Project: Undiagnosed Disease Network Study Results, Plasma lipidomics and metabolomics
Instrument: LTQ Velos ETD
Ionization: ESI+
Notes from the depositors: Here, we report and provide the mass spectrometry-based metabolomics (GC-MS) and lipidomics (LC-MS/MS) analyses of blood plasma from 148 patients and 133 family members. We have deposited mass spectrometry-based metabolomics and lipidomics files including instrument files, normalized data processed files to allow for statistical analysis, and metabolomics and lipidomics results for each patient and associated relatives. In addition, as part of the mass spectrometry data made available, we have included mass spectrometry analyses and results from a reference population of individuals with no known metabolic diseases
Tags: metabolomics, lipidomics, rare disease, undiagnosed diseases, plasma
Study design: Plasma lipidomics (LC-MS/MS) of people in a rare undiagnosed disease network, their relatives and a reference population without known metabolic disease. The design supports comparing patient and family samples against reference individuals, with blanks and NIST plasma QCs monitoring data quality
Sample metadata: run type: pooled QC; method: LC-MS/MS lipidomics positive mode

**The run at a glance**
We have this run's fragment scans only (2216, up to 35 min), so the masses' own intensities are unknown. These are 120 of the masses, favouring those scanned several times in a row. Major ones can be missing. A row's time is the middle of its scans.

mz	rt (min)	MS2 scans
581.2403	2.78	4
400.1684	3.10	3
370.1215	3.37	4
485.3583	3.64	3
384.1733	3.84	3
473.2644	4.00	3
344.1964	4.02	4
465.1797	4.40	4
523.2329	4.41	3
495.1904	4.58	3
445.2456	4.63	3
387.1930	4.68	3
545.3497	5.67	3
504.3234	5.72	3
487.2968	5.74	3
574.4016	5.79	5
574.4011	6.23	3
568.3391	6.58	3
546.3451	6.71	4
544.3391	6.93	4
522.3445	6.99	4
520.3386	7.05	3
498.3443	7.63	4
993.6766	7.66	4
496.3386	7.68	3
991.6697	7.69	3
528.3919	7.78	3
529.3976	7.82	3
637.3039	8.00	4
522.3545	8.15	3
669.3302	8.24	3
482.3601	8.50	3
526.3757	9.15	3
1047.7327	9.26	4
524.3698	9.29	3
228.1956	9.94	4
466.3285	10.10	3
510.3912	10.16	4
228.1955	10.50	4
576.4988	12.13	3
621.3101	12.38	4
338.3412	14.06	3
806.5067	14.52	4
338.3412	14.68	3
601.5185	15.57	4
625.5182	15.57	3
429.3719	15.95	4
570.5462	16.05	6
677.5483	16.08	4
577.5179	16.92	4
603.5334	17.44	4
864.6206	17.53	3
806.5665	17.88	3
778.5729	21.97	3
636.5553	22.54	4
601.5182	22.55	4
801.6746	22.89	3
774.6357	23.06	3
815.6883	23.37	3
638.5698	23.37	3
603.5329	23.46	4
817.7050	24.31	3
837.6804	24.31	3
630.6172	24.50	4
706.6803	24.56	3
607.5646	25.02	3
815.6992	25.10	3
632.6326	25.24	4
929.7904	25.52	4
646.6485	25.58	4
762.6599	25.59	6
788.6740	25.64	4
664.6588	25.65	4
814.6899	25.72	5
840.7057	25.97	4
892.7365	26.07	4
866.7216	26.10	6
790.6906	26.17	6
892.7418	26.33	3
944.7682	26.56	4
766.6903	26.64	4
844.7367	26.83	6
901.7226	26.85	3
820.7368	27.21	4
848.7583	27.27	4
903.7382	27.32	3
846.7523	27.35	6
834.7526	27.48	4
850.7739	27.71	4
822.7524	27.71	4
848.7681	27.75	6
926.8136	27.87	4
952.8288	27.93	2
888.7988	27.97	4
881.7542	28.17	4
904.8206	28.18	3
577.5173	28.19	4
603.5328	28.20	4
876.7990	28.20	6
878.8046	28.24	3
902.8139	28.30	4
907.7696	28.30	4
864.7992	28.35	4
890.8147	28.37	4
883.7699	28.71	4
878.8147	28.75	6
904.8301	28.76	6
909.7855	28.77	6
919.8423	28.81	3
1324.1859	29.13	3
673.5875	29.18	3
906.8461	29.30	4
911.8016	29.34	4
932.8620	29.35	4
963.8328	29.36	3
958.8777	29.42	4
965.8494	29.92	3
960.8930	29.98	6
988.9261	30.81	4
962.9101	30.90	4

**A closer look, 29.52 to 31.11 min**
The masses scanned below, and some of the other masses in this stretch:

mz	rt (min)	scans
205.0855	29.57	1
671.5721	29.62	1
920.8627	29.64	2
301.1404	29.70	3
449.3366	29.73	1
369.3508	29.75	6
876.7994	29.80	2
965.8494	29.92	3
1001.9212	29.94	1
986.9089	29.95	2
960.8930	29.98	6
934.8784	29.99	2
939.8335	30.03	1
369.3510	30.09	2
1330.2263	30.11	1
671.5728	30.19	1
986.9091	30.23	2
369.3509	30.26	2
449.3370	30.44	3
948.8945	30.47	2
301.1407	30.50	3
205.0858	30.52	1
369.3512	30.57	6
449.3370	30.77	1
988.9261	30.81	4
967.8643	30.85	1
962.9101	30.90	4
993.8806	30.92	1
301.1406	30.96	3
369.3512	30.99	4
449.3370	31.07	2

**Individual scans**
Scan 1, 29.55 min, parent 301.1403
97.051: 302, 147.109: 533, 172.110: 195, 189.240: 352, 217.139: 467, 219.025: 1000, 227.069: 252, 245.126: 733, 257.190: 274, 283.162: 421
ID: Ion formula probably C16H22NaO4+. This scan alone may not settle the call.

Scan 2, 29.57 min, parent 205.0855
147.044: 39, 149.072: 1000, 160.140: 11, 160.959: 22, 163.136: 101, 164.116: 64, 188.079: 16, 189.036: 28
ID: Ion formula probably C12H13O3+. This scan alone may not settle the call. Some main peaks are unassigned, so the spectrum may be mixed.

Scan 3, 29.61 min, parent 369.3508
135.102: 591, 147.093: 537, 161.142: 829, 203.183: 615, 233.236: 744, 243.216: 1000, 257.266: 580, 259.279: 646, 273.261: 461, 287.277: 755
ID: Ion formula C27H45+; adduct and structure open. This scan alone may not settle the call. Some main peaks are unassigned, so the spectrum may be mixed.

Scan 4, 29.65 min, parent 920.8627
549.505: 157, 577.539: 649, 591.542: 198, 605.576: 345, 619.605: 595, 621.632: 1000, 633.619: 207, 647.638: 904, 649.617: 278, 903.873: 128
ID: Ion formula C58H114NO6+; adduct and structure open.

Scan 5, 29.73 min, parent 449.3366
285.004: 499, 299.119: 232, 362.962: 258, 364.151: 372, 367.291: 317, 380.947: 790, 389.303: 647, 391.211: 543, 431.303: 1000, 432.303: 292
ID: Ion formula probably C26H45N2O4+. Some main peaks are unassigned, so the spectrum may be mixed.

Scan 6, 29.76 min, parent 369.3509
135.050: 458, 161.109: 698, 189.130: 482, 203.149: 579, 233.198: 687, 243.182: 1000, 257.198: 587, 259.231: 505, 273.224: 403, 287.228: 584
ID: Ion formula probably C27H45+. This scan alone may not settle the call. Some main peaks are unassigned, so the spectrum may be mixed.

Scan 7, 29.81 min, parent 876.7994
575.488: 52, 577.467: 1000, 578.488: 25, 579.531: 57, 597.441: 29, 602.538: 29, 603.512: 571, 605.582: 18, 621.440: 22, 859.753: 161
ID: Ion formula probably C55H106NO6+. This scan alone may not settle the call.

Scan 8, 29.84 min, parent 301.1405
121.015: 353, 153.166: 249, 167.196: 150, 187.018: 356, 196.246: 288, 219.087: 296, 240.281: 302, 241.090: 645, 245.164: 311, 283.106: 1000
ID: Ion formula probably C16H22NaO4+. This scan alone may not settle the call. Some main peaks are unassigned, so the spectrum may be mixed.

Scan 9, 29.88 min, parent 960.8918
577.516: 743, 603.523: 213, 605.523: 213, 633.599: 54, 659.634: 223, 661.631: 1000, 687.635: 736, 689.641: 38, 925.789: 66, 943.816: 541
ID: Ion formula C61H118NO6+; adduct and structure open.

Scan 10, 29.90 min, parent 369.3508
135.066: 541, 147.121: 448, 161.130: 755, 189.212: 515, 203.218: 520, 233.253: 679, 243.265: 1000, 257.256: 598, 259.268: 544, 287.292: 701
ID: Ion formula C27H45+; adduct and structure open. This scan alone may not settle the call. Some main peaks are unassigned, so the spectrum may be mixed.

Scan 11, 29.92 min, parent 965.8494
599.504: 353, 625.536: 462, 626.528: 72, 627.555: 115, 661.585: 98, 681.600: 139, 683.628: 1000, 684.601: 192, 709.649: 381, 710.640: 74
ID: Ion formula probably C63H113O6+. This scan alone may not settle the call.

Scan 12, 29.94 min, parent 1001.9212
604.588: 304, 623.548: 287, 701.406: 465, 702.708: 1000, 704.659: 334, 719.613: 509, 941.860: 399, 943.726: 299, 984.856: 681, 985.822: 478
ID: Ion formula probably C63H121N2O6+. Another ion of the same compound would help confirm this.

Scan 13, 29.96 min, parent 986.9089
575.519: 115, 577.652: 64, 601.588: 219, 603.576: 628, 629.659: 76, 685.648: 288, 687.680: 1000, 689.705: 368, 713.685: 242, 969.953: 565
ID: Ion formula probably C63H120NO6+. This scan alone may not settle the call.

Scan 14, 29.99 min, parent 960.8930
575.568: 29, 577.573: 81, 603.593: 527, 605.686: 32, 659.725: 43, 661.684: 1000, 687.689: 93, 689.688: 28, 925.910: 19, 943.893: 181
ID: Ion formula probably C61H118NO6+. Estimated probability 0.79.

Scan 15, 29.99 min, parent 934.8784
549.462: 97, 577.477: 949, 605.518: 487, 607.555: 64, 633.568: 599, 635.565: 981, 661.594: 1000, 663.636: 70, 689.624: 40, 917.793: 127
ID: Ion formula probably C59H116NO6+.

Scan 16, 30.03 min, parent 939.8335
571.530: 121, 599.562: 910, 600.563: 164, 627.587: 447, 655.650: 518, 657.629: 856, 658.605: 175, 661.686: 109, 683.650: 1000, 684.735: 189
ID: Ion formula probably C61H111O6+. This scan alone may not settle the call.

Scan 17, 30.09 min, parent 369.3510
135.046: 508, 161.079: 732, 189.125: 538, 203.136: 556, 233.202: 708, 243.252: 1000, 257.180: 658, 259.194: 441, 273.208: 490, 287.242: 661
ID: Ion formula C27H45+; adduct and structure open. This scan alone may not settle the call. Some main peaks are unassigned, so the spectrum may be mixed.

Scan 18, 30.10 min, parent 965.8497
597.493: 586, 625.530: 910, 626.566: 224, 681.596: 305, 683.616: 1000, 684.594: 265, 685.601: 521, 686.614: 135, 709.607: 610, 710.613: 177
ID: Ion formula probably C63H113O6+. This scan alone may not settle the call.

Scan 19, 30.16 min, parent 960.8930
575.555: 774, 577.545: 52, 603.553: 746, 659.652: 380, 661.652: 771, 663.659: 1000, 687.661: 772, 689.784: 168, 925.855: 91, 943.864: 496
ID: Assigned product ions: 925.855 C61H113O5+, 603.553 C36H75O6+. Ion formula probably C61H118NO6+.

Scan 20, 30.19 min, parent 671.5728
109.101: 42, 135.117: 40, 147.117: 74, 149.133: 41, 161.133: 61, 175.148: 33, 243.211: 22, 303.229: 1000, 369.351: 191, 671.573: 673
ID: Tentatively the lipid CE 18:2 (C45H76O2, [M+Na]+). Estimated probability 0.58.

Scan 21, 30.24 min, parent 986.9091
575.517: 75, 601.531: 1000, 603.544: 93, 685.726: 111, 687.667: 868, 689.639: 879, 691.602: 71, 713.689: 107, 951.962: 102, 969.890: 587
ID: Ion formula C63H120NO6+; adduct and structure open.

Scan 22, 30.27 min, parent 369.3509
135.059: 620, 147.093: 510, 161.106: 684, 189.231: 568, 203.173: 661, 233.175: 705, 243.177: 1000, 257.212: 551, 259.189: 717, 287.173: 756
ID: Ion formula probably C27H45+. This scan alone may not settle the call. Some main peaks are unassigned, so the spectrum may be mixed.

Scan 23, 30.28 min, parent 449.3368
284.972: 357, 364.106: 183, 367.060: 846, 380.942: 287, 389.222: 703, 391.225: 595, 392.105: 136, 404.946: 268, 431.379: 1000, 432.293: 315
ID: Ion formula probably C26H45N2O4+. This scan alone may not settle the call. Some main peaks are unassigned, so the spectrum may be mixed.

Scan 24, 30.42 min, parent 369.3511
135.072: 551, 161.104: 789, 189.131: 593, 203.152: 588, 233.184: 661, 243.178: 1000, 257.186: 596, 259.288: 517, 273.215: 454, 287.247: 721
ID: Ion formula probably C27H45+. This scan alone may not settle the call. Some main peaks are unassigned, so the spectrum may be mixed.

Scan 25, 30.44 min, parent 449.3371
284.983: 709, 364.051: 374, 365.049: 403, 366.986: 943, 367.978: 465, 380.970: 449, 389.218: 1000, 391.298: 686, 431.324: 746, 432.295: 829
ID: Ion formula probably C26H45N2O4+. This scan alone may not settle the call. Some main peaks are unassigned, so the spectrum may be mixed.

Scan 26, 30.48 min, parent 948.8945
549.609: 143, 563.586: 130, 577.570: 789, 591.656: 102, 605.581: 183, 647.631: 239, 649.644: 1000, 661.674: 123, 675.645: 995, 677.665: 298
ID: Ion formula probably C60H118NO6+.

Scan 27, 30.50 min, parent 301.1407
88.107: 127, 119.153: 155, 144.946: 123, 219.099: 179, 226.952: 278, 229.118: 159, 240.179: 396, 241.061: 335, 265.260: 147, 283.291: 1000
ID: Ion formula probably C16H22NaO4+. This scan alone may not settle the call.

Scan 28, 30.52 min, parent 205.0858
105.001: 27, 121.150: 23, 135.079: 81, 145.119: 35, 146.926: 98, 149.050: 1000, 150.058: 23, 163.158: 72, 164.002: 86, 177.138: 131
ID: Reads as siloxane background ion. This scan alone may not settle the call. Estimated probability 0.93.

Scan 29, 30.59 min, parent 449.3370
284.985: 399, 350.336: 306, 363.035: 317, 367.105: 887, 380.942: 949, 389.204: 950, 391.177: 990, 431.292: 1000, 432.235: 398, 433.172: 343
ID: Ion formula probably C26H45N2O4+. This scan alone may not settle the call. Some main peaks are unassigned, so the spectrum may be mixed.

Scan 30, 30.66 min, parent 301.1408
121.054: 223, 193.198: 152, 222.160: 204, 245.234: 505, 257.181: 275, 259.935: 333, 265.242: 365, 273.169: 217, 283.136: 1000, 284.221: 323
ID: Ion formula probably C16H22NaO4+. This scan alone may not settle the call. Some main peaks are unassigned, so the spectrum may be mixed.

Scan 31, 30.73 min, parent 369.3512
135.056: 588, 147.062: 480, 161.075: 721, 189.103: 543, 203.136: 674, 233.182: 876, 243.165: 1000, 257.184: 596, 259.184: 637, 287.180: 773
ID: Ion formula C27H45+; adduct and structure open. This scan alone may not settle the call. Some main peaks are unassigned, so the spectrum may be mixed.

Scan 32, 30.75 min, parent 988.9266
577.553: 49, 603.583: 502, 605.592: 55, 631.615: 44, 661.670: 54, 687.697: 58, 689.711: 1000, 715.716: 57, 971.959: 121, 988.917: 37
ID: Ion formula C63H122NO6+; adduct and structure open. This scan alone may not settle the call.

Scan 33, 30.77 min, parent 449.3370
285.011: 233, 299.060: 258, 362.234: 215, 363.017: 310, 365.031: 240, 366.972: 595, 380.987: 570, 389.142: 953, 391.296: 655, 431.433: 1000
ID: Ion formula probably C26H45N2O4+. This scan alone may not settle the call. Some main peaks are unassigned, so the spectrum may be mixed.

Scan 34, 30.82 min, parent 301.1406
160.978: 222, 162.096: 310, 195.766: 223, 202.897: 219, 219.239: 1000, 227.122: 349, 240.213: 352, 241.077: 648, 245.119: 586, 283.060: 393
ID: Ion formula probably C16H22NaO4+. This scan alone may not settle the call.

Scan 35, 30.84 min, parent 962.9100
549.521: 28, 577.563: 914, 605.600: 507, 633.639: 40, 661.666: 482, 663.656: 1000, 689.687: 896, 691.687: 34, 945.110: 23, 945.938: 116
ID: Ion formula C61H120NO6+; adduct and structure open. This scan alone may not settle the call.

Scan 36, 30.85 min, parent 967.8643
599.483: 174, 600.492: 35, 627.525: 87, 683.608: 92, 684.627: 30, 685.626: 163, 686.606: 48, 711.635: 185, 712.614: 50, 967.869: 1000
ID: Ion formula probably C63H115O6+. This scan alone may not settle the call.

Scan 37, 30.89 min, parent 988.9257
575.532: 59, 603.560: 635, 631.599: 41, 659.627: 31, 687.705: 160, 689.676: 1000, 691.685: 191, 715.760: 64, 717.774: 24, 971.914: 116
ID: Ion formula probably C63H122NO6+. This scan alone may not settle the call.

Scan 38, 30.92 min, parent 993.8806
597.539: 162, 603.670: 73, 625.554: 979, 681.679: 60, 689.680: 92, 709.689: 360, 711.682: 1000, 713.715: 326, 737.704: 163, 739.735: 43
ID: Ion formula C63H118NaO6+; adduct and structure open. This scan alone may not settle the call.

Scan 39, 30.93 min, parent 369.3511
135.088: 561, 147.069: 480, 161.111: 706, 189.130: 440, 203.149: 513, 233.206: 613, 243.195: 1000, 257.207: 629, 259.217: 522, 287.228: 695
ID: Ion formula probably C27H45+. This scan alone may not settle the call. Some main peaks are unassigned, so the spectrum may be mixed.

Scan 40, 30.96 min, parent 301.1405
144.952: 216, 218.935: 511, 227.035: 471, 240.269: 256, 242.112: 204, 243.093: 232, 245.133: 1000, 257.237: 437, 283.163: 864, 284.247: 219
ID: Ion formula probably C16H22NaO4+. This scan alone may not settle the call.

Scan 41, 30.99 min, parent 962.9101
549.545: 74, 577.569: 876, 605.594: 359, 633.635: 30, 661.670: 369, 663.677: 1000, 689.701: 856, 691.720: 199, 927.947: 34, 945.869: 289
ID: Ion formula probably C61H120NO6+.

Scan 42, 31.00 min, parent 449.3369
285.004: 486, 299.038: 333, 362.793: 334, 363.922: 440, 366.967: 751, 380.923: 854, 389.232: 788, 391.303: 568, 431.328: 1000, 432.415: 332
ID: Ion formula probably C26H45N2O4+. Some main peaks are unassigned, so the spectrum may be mixed.

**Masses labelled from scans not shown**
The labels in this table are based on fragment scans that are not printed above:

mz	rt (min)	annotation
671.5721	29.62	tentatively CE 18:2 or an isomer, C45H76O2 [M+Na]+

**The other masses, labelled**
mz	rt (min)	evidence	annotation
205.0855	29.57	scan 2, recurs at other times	tentatively C12H13O3+ (the spectrum may be mixed) (perhaps background, or a peak's tail)
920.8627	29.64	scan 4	probably C58H114NO6+
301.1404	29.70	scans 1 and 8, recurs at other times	tentatively C16H22NaO4+ (perhaps background, or a peak's tail)
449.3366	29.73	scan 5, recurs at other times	tentatively C26H45N2O4+ (the spectrum may be mixed) (perhaps background, or a peak's tail)
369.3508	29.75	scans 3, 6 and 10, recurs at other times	probably C27H45+ (the spectrum may be mixed) (perhaps background, or a peak's tail)
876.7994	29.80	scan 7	tentatively C55H106NO6+
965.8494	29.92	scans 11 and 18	tentatively C63H113O6+
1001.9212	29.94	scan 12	tentatively C63H121N2O6+
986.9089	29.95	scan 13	tentatively C63H120NO6+
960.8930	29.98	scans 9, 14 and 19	probably C61H118NO6+
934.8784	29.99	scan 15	tentatively C59H116NO6+
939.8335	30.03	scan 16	tentatively C61H111O6+
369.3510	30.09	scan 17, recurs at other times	probably C27H45+ (the spectrum may be mixed) (perhaps background, or a peak's tail)
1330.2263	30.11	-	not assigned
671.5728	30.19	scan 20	tentatively CE 18:2, C45H76O2 [M+Na]+
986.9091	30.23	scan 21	probably C63H120NO6+
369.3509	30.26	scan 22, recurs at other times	tentatively C27H45+ (the spectrum may be mixed) (perhaps background, or a peak's tail)
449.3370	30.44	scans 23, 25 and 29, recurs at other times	tentatively C26H45N2O4+ (the spectrum may be mixed) (perhaps background, or a peak's tail)
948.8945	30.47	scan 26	tentatively C60H118NO6+
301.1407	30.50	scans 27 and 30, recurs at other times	tentatively C16H22NaO4+ (perhaps background, or a peak's tail)
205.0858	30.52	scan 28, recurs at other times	probably a siloxane background ion (perhaps background, or a peak's tail)
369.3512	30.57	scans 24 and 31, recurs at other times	tentatively C27H45+ (the spectrum may be mixed) (perhaps background, or a peak's tail)
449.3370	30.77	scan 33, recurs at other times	tentatively C26H45N2O4+ (the spectrum may be mixed) (perhaps background, or a peak's tail)
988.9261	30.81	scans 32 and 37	probably C63H122NO6+
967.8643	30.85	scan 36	tentatively C63H115O6+
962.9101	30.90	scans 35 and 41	probably C61H120NO6+
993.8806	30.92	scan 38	probably C63H118NaO6+
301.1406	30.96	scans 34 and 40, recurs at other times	tentatively C16H22NaO4+ (perhaps background, or a peak's tail)
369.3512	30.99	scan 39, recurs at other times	tentatively C27H45+ (the spectrum may be mixed) (perhaps background, or a peak's tail)
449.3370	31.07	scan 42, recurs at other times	tentatively C26H45N2O4+ (the spectrum may be mixed) (perhaps background, or a peak's tail)